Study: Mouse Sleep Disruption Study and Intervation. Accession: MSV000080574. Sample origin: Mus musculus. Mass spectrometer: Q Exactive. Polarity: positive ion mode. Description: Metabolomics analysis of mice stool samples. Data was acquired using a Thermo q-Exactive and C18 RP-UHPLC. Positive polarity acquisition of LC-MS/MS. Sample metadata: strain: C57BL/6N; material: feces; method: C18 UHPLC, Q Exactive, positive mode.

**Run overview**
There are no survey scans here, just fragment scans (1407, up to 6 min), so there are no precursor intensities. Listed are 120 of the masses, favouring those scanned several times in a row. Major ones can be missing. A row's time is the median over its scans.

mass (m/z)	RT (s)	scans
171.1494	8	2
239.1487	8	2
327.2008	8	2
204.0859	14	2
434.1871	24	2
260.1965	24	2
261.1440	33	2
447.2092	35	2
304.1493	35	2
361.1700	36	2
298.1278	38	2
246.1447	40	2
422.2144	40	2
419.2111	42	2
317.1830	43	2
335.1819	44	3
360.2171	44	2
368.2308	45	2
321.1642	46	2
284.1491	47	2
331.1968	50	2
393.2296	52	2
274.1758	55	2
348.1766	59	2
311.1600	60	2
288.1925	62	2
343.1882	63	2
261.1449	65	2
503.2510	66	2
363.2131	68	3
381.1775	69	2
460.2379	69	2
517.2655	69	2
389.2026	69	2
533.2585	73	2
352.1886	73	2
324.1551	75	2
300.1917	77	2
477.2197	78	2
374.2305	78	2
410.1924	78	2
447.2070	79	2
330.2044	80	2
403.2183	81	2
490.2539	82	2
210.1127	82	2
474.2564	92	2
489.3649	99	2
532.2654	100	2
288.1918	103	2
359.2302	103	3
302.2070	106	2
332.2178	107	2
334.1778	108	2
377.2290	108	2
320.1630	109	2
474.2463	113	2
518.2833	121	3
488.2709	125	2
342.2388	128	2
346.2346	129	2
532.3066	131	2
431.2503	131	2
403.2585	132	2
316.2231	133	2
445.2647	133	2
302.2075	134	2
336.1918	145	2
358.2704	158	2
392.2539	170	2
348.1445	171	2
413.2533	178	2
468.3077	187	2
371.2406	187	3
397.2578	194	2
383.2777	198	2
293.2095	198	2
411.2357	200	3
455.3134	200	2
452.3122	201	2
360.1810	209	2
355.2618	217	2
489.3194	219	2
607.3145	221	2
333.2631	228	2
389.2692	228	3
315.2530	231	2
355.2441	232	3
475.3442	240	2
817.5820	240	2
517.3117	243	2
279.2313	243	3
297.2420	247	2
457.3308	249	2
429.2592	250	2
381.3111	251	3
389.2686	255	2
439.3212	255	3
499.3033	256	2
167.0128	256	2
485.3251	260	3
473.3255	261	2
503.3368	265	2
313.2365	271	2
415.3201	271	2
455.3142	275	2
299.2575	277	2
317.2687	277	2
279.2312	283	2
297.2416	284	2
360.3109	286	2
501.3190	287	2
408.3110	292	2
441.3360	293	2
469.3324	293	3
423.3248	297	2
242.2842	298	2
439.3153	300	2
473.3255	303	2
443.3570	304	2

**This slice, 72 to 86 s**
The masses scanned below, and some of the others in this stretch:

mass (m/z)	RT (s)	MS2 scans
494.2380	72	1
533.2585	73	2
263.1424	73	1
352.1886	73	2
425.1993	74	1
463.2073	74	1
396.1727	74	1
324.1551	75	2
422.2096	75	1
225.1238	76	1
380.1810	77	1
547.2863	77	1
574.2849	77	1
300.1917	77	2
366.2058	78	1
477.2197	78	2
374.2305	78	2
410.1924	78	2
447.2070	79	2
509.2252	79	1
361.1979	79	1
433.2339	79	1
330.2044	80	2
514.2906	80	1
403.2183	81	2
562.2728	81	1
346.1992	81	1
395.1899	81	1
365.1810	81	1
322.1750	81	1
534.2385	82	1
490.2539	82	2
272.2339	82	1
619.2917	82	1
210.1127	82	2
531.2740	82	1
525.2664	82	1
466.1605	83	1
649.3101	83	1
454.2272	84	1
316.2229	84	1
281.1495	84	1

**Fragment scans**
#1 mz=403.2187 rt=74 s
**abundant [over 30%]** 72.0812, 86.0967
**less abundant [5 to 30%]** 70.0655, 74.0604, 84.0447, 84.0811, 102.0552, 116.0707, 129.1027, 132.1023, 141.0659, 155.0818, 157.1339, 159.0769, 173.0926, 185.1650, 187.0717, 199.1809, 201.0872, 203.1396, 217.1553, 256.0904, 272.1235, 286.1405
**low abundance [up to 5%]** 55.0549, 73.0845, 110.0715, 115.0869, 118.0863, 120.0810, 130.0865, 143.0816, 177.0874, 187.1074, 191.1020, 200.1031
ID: Likely formula C17H30N4O7 ([M+H]+, ion C17H31N4O7+). Confidence 0.92.
Annotated peaks:
286.1405 C12H20N3O5+
272.1235 C11H18N3O5+
217.1553 C10H21N2O3+
203.1396 C9H19N2O3+
201.0872 C8H13N2O4+
200.1031 C8H14N3O3+
199.1809 C11H23N2O+
191.1020 C7H15N2O4+
187.1074 C8H15N2O3+
187.0717 C7H11N2O4+
185.1650 C10H21N2O+
173.0926 C7H13N2O3+
159.0769 C6H11N2O3+
157.1339 C8H17N2O+
155.0818 C7H11N2O2+
141.0659 C6H9N2O2+
132.1023 C6H14NO2+
118.0863 C5H12NO2+
116.0707 C5H10NO2+
110.0715 C5H8N3+
102.0552 C4H8NO2+
86.0967 C5H12N+
84.0811 C5H10N+
84.0447 C4H6NO+
74.0604 C3H8NO+
72.0812 C4H10N+
70.0655 C4H8N+

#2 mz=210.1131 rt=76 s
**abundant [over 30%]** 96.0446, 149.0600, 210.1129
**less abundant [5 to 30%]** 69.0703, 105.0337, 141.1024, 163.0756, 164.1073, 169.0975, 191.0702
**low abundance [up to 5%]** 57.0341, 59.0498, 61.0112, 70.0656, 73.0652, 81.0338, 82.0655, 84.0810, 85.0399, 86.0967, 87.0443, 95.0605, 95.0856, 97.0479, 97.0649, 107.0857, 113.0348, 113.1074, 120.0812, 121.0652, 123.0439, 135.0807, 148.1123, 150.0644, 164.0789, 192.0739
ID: Ion formula C11H16NO3+; adduct and structure open. Confidence 0.99.
Annotated peaks:
210.1129 C11H16NO3+ (precursor)
164.1073 C10H14NO+
163.0756 C10H11O2+
149.0600 C9H9O2+
105.0337 C7H5O+
96.0446 C5H6NO+
84.0810 C5H10N+
73.0652 C4H9O+
70.0656 C4H8N+
69.0703 C5H9+

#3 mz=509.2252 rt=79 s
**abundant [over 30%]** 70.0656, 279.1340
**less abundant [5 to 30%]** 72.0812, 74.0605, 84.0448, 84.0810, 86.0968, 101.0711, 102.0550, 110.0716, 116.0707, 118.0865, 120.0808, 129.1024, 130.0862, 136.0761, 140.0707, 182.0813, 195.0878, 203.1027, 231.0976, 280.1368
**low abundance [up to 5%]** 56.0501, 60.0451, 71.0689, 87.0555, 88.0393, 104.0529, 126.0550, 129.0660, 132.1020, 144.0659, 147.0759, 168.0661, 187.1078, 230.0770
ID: Tentative composition C23H33N4O9+. Another ion of the same compound would help confirm this. Confidence 0.59.
Annotated peaks:
279.1340 C14H19N2O4+
231.0976 C9H15N2O5+
230.0770 C8H12N3O5+
203.1027 C8H15N2O4+
195.0878 C8H11N4O2+
182.0813 C9H12NO3+
168.0661 C8H10NO3+
140.0707 C7H10NO2+
136.0761 C8H10NO+
130.0862 C6H12NO2+
129.0660 C5H9N2O2+
118.0865 C5H12NO2+
116.0707 C5H10NO2+
110.0716 C5H8N3+
102.0550 C4H8NO2+
101.0711 C4H9N2O+
88.0393 C3H6NO2+
86.0968 C5H12N+
84.0810 C5H10N+
84.0448 C4H6NO+
74.0605 C3H8NO+
72.0812 C4H10N+
70.0656 C4H8N+

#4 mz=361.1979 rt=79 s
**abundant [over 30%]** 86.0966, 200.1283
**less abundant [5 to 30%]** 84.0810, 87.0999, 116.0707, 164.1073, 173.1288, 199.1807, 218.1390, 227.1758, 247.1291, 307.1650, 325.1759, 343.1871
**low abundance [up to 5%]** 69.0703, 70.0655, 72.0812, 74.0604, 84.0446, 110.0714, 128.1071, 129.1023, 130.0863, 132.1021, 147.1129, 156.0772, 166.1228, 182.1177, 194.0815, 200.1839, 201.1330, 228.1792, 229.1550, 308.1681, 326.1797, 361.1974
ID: Likely formula C16H28N2O7 ([M+H]+, ion C16H29N2O7+). Confidence 0.90. Class: Carboxylic acids and derivatives.
Annotated peaks:
361.1974 C16H29N2O7+ (precursor)
343.1871 C16H27N2O6+
325.1759 C16H25N2O5+
307.1650 C16H23N2O4+
247.1291 C10H19N2O5+
227.1758 C12H23N2O2+
218.1390 C10H20NO4+
200.1283 C10H18NO3+
199.1807 C11H23N2O+
182.1177 C10H16NO2+
173.1288 C8H17N2O2+
164.1073 C10H14NO+
116.0707 C5H10NO2+
86.0966 C5H12N+
84.0810 C5H10N+
74.0604 C3H8NO+
72.0812 C4H10N+
70.0655 C4H8N+

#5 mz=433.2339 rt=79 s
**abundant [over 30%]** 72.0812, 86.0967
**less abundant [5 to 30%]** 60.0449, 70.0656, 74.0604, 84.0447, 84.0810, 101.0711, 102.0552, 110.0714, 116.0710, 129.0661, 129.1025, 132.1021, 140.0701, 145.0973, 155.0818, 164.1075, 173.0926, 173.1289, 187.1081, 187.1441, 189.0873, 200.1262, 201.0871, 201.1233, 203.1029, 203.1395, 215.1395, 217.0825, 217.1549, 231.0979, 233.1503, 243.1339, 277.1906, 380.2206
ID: Low-mass fragments fit 164.1075 C10H14NO+, 145.0973 C6H13N2O2+, 129.0661 C5H9N2O2+, 116.0710 C5H10NO2+, 102.0552 C4H8NO2+, 101.0711 C4H9N2O+, 86.0967 C5H12N+, 84.0810 C5H10N+, 84.0447 C4H6NO+, 74.0604 C3H8NO+, 72.0812 C4H10N+, 70.0656 C4H8N+, 60.0449 C2H6NO+. Candidate ion formulas, none certain: C23H33N2O6+, score 0.22. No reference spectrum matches.

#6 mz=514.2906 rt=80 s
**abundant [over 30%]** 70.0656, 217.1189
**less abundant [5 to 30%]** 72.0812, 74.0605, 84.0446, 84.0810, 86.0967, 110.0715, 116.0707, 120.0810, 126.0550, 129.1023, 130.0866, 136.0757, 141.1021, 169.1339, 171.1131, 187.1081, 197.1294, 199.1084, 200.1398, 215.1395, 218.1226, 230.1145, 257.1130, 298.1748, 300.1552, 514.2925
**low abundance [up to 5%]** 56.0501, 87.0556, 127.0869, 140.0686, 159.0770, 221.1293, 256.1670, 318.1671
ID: Low-mass fragments fit 169.1339 C9H17N2O+, 130.0866 C6H12NO2+, 116.0707 C5H10NO2+, 86.0967 C5H12N+, 84.0810 C5H10N+, 84.0446 C4H6NO+, 74.0605 C3H8NO+, 72.0812 C4H10N+, 70.0656 C4H8N+. Candidate ion formulas, none certain: C28H40N3O6+, score 0.14. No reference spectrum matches.

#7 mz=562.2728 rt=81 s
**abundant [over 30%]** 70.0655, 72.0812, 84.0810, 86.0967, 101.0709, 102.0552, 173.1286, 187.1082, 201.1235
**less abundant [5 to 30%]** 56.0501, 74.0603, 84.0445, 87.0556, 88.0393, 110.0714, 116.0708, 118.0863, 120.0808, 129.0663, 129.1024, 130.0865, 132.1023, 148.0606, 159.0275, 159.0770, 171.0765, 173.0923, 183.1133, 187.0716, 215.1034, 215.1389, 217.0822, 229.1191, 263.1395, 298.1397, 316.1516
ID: Tentative composition C23H40N5O11+. Confidence 0.56.
Annotated peaks:
316.1516 C13H22N3O6+
298.1397 C13H20N3O5+
263.1395 C14H19N2O3+
229.1191 C10H17N2O4+
217.0822 C8H13N2O5+
215.1389 C10H19N2O3+
215.1034 C9H15N2O4+
201.1235 C9H17N2O3+
187.1082 C8H15N2O3+
187.0716 C7H11N2O4+
183.1133 C9H15N2O2+
173.1286 C8H17N2O2+
173.0923 C7H13N2O3+
171.0765 C7H11N2O3+
159.0770 C6H11N2O3+
159.0275 C4H5N3O4+•
148.0606 C5H10NO4+
132.1023 C6H14NO2+
130.0865 C6H12NO2+
129.0663 C5H9N2O2+
118.0863 C5H12NO2+
116.0708 C5H10NO2+
110.0714 C5H8N3+
102.0552 C4H8NO2+
101.0709 C4H9N2O+
88.0393 C3H6NO2+
87.0556 C3H7N2O+
86.0967 C5H12N+
84.0810 C5H10N+
84.0445 C4H6NO+
74.0603 C3H8NO+
72.0812 C4H10N+
70.0655 C4H8N+
56.0501 C3H6N+

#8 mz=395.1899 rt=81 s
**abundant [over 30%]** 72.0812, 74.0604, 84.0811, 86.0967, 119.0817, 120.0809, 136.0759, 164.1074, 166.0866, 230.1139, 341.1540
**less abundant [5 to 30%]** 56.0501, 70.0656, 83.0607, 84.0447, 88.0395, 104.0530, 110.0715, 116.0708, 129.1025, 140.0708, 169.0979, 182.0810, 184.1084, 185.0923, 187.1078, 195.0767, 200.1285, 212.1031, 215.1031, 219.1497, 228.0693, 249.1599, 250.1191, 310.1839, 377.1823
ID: Low-mass fragments fit 164.1074 C10H14NO+, 136.0759 C8H10NO+, 119.0817 C4H11N2O2+, 116.0708 C5H10NO2+, 88.0395 C3H6NO2+, 86.0967 C5H12N+, 84.0811 C5H10N+, 84.0447 C4H6NO+, 83.0607 C4H7N2+, 74.0604 C3H8NO+, 72.0812 C4H10N+, 70.0656 C4H8N+, 56.0501 C3H6N+. No confident formula. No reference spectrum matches.

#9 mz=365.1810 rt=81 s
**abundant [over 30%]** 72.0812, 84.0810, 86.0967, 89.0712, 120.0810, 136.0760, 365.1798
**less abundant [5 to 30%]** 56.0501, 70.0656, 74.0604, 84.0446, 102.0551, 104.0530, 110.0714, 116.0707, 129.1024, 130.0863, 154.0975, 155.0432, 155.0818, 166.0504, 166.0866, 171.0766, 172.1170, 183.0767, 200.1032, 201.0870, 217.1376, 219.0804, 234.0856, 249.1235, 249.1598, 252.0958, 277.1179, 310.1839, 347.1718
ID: Low-mass fragments fit 171.0766 C7H11N2O3+, 155.0818 C7H11N2O2+, 154.0975 C7H12N3O+, 136.0760 C8H10NO+, 116.0707 C5H10NO2+, 102.0551 C4H8NO2+, 89.0712 C3H9N2O+, 86.0967 C5H12N+, 84.0810 C5H10N+, 84.0446 C4H6NO+, 74.0604 C3H8NO+, 72.0812 C4H10N+, 70.0656 C4H8N+, 56.0501 C3H6N+. Candidate ion formulas, none certain: C17H25N4O5+, score 0.08. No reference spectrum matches.

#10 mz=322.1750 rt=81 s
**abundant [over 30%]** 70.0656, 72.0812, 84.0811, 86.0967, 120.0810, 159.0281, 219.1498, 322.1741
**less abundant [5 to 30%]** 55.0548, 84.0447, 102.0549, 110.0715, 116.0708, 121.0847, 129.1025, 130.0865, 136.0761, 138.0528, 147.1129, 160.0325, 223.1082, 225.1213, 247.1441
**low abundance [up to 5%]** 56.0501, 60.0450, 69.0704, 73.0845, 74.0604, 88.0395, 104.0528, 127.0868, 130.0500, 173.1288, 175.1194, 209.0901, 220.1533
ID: Tentative composition C16H24N3O4+. Confidence 0.72.
Annotated peaks:
322.1741 C16H24N3O4+ (precursor)
247.1441 C14H19N2O2+
223.1082 C11H15N2O3+
219.1498 C13H19N2O+
173.1288 C8H17N2O2+
159.0281 C4H5N3O4+•
147.1129 C6H15N2O2+
136.0761 C8H10NO+
130.0865 C6H12NO2+
130.0500 C5H8NO3+
127.0868 C6H11N2O+
116.0708 C5H10NO2+
110.0715 C5H8N3+
102.0549 C4H8NO2+
88.0395 C3H6NO2+
86.0967 C5H12N+
84.0811 C5H10N+
84.0447 C4H6NO+
74.0604 C3H8NO+
72.0812 C4H10N+
70.0656 C4H8N+
69.0704 C5H9+
60.0450 C2H6NO+
56.0501 C3H6N+
55.0548 C4H7+
Chance of each structure for C16H23N3O4 [M+H]+:
Phe-Val-Gly, CC(C)C(NC(=O)C(N)Cc1ccccc1)C(=O)NCC(=O)O: 0.15
not listed: 0.85

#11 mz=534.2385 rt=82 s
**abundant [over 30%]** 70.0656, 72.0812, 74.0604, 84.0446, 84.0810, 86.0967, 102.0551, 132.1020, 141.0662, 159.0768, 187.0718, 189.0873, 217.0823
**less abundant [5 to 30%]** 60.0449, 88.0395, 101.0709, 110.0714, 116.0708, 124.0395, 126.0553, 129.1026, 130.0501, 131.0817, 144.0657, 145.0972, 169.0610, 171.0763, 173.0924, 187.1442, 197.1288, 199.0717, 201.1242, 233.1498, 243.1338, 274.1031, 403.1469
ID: Likely formula C21H35N5O11 ([M+H]+, ion C21H36N5O11+). Confidence 0.87.
Annotated peaks:
403.1469 C15H23N4O9+
274.1031 C10H16N3O6+
243.1338 C11H19N2O4+
233.1498 C10H21N2O4+
217.0823 C8H13N2O5+
201.1242 C9H17N2O3+
199.0717 C8H11N2O4+
197.1288 C10H17N2O2+
189.0873 C7H13N2O4+
187.1442 C9H19N2O2+
187.0718 C7H11N2O4+
173.0924 C7H13N2O3+
171.0763 C7H11N2O3+
169.0610 C7H9N2O3+
159.0768 C6H11N2O3+
145.0972 C6H13N2O2+
144.0657 C6H10NO3+
141.0662 C6H9N2O2+
132.1020 C6H14NO2+
131.0817 C5H11N2O2+
130.0501 C5H8NO3+
126.0553 C6H8NO2+
124.0395 C6H6NO2+
116.0708 C5H10NO2+
110.0714 C5H8N3+
102.0551 C4H8NO2+
101.0709 C4H9N2O+
88.0395 C3H6NO2+
86.0967 C5H12N+
84.0810 C5H10N+
84.0446 C4H6NO+
74.0604 C3H8NO+
72.0812 C4H10N+
70.0656 C4H8N+
60.0449 C2H6NO+

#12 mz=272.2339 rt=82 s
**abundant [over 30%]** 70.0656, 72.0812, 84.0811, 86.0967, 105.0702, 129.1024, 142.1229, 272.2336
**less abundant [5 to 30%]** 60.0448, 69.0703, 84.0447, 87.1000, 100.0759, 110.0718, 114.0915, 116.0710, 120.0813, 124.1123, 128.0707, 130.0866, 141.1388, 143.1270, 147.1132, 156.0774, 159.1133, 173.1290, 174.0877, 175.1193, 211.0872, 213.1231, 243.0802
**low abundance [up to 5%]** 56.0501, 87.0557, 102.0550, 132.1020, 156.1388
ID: Likely formula C14H29N3O2 ([M+H]+, ion C14H30N3O2+). Confidence 0.75.
Annotated peaks:
272.2336 C14H30N3O2+ (precursor)
173.1290 C8H17N2O2+
159.1133 C7H15N2O2+
156.1388 C9H18NO+
147.1132 C6H15N2O2+
142.1229 C8H16NO+
141.1388 C8H17N2+
132.1020 C6H14NO2+
130.0866 C6H12NO2+
128.0707 C6H10NO2+
124.1123 C8H14N+
116.0710 C5H10NO2+
114.0915 C6H12NO+
110.0718 C5H8N3+
105.0702 C8H9+
102.0550 C4H8NO2+
100.0759 C5H10NO+
87.0557 C3H7N2O+
86.0967 C5H12N+
84.0811 C5H10N+
84.0447 C4H6NO+
72.0812 C4H10N+
70.0656 C4H8N+
69.0703 C5H9+
60.0448 C2H6NO+
56.0501 C3H6N+

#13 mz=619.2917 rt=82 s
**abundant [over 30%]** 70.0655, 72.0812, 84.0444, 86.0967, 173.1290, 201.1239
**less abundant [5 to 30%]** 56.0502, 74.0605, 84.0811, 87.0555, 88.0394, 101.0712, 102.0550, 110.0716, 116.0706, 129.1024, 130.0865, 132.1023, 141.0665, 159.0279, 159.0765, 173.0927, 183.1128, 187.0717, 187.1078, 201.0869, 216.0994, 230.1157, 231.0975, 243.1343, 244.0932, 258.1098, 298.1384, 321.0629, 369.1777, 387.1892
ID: Low-mass fragments fit 159.0765 C6H11N2O3+, 132.1023 C6H14NO2+, 130.0865 C6H12NO2+, 116.0706 C5H10NO2+, 102.0550 C4H8NO2+, 101.0712 C4H9N2O+, 88.0394 C3H6NO2+, 87.0555 C3H7N2O+, 86.0967 C5H12N+, 84.0811 C5H10N+, 84.0444 C4H6NO+, 74.0605 C3H8NO+, 72.0812 C4H10N+, 70.0655 C4H8N+, 56.0502 C3H6N+. No confident formula. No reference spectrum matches.

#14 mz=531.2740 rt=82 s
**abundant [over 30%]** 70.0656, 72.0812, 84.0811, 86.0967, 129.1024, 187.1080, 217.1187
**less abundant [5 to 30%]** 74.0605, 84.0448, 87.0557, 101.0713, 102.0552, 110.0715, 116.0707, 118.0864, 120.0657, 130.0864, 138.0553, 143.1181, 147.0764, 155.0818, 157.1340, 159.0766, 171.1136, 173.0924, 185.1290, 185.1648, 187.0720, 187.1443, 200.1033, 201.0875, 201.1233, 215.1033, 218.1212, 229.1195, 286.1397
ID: Tentative composition C22H39N6O9+. This scan alone may not settle the call. Confidence 0.76.
Annotated peaks:
286.1397 C12H20N3O5+
201.1233 C9H17N2O3+
200.1033 C8H14N3O3+
187.1443 C9H19N2O2+
187.1080 C8H15N2O3+
185.1648 C10H21N2O+
185.1290 C9H17N2O2+
173.0924 C7H13N2O3+
171.1136 C8H15N2O2+
159.0766 C6H11N2O3+
157.1340 C8H17N2O+
155.0818 C7H11N2O2+
147.0764 C5H11N2O3+
143.1181 C7H15N2O+
138.0553 C7H8NO2+
130.0864 C6H12NO2+
118.0864 C5H12NO2+
116.0707 C5H10NO2+
110.0715 C5H8N3+
102.0552 C4H8NO2+
101.0713 C4H9N2O+
87.0557 C3H7N2O+
86.0967 C5H12N+
84.0811 C5H10N+
84.0448 C4H6NO+
74.0605 C3H8NO+
72.0812 C4H10N+
70.0656 C4H8N+

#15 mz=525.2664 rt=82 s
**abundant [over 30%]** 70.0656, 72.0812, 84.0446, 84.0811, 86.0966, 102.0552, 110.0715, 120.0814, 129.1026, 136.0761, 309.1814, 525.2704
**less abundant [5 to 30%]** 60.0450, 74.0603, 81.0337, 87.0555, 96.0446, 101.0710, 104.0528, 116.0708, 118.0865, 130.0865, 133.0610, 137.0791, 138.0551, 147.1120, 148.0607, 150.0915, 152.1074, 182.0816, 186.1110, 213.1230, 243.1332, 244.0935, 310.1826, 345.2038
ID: Low-mass fragments fit 152.1074 C9H14NO+, 147.1120 C6H15N2O2+, 136.0761 C8H10NO+, 130.0865 C6H12NO2+, 118.0865 C5H12NO2+, 116.0708 C5H10NO2+, 102.0552 C4H8NO2+, 101.0710 C4H9N2O+, 96.0446 C5H6NO+, 87.0555 C3H7N2O+, 86.0966 C5H12N+, 84.0811 C5H10N+, 84.0446 C4H6NO+, 81.0337 C5H5O+, 74.0603 C3H8NO+, 72.0812 C4H10N+, 70.0656 C4H8N+, 60.0450 C2H6NO+. No confident formula. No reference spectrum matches.

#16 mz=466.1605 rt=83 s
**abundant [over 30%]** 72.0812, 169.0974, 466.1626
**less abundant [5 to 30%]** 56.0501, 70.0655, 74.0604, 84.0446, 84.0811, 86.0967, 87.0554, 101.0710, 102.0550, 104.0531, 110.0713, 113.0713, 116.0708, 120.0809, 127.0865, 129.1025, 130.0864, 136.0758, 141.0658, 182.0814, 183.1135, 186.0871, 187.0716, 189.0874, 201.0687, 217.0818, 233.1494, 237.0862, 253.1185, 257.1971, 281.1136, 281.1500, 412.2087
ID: Low-mass fragments fit 141.0658 C6H9N2O2+, 116.0708 C5H10NO2+, 113.0713 C5H9N2O+, 110.0713 C5H8N3+, 102.0550 C4H8NO2+, 101.0710 C4H9N2O+, 87.0554 C3H7N2O+, 86.0967 C5H12N+, 84.0811 C5H10N+, 84.0446 C4H6NO+, 74.0604 C3H8NO+, 72.0812 C4H10N+, 70.0655 C4H8N+, 56.0501 C3H6N+. Candidate ion formulas, none certain: C24H24N3O7+, score 0.21. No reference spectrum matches.

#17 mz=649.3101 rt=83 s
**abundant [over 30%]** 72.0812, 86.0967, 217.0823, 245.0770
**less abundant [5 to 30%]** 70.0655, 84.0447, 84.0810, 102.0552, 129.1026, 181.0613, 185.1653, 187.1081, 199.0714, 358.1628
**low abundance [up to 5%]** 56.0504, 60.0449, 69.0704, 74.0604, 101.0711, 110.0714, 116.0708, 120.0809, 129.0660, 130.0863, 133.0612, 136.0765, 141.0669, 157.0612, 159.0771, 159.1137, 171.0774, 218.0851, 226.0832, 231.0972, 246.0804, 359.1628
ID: Low-mass fragments fit 102.0552 C4H8NO2+, 86.0967 C5H12N+, 84.0810 C5H10N+, 84.0447 C4H6NO+, 72.0812 C4H10N+, 70.0655 C4H8N+. No confident formula. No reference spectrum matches.

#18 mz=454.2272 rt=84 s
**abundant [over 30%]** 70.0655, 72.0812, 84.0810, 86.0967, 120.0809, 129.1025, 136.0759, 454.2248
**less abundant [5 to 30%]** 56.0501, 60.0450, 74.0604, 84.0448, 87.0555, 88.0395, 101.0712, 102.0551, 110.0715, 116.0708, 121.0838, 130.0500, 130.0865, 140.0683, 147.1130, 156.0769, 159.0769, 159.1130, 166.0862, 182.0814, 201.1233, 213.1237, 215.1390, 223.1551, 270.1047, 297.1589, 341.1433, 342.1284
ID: Low-mass fragments fit 147.1130 C6H15N2O2+, 136.0759 C8H10NO+, 130.0865 C6H12NO2+, 130.0500 C5H8NO3+, 116.0708 C5H10NO2+, 102.0551 C4H8NO2+, 101.0712 C4H9N2O+, 88.0395 C3H6NO2+, 87.0555 C3H7N2O+, 86.0967 C5H12N+, 84.0810 C5H10N+, 84.0448 C4H6NO+, 74.0604 C3H8NO+, 72.0812 C4H10N+, 70.0655 C4H8N+, 60.0450 C2H6NO+, 56.0501 C3H6N+. No confident formula. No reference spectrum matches.

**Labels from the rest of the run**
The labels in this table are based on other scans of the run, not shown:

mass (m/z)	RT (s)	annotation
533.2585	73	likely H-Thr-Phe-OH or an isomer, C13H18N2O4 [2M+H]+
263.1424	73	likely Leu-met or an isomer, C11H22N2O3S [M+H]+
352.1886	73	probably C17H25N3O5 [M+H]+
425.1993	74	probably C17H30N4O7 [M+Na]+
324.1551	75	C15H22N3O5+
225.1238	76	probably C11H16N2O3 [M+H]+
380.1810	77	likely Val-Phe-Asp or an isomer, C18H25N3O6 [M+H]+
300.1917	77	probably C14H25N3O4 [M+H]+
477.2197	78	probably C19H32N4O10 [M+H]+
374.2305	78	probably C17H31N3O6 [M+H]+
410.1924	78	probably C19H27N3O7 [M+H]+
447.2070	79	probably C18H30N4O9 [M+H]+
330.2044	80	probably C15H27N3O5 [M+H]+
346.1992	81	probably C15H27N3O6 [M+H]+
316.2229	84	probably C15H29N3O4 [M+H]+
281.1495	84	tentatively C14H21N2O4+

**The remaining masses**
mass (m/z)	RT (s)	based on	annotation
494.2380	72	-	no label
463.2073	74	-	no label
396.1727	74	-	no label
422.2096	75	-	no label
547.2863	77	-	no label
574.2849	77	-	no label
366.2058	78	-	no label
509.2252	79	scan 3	tentatively C23H33N4O9+
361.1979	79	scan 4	probably C16H28N2O7 [M+H]+
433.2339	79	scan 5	no label
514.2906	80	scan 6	no label
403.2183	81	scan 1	probably C17H30N4O7 [M+H]+
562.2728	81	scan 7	tentatively C23H40N5O11+
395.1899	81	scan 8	no label
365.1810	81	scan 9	no label
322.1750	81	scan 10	tentatively C16H24N3O4+
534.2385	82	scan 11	probably C21H35N5O11 [M+H]+
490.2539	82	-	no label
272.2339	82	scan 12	probably C14H29N3O2 [M+H]+
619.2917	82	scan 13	no label
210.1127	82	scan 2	C11H16NO3+
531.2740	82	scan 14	tentatively C22H39N6O9+
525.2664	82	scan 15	no label
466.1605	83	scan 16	no label
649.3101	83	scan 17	no label
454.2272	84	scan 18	no label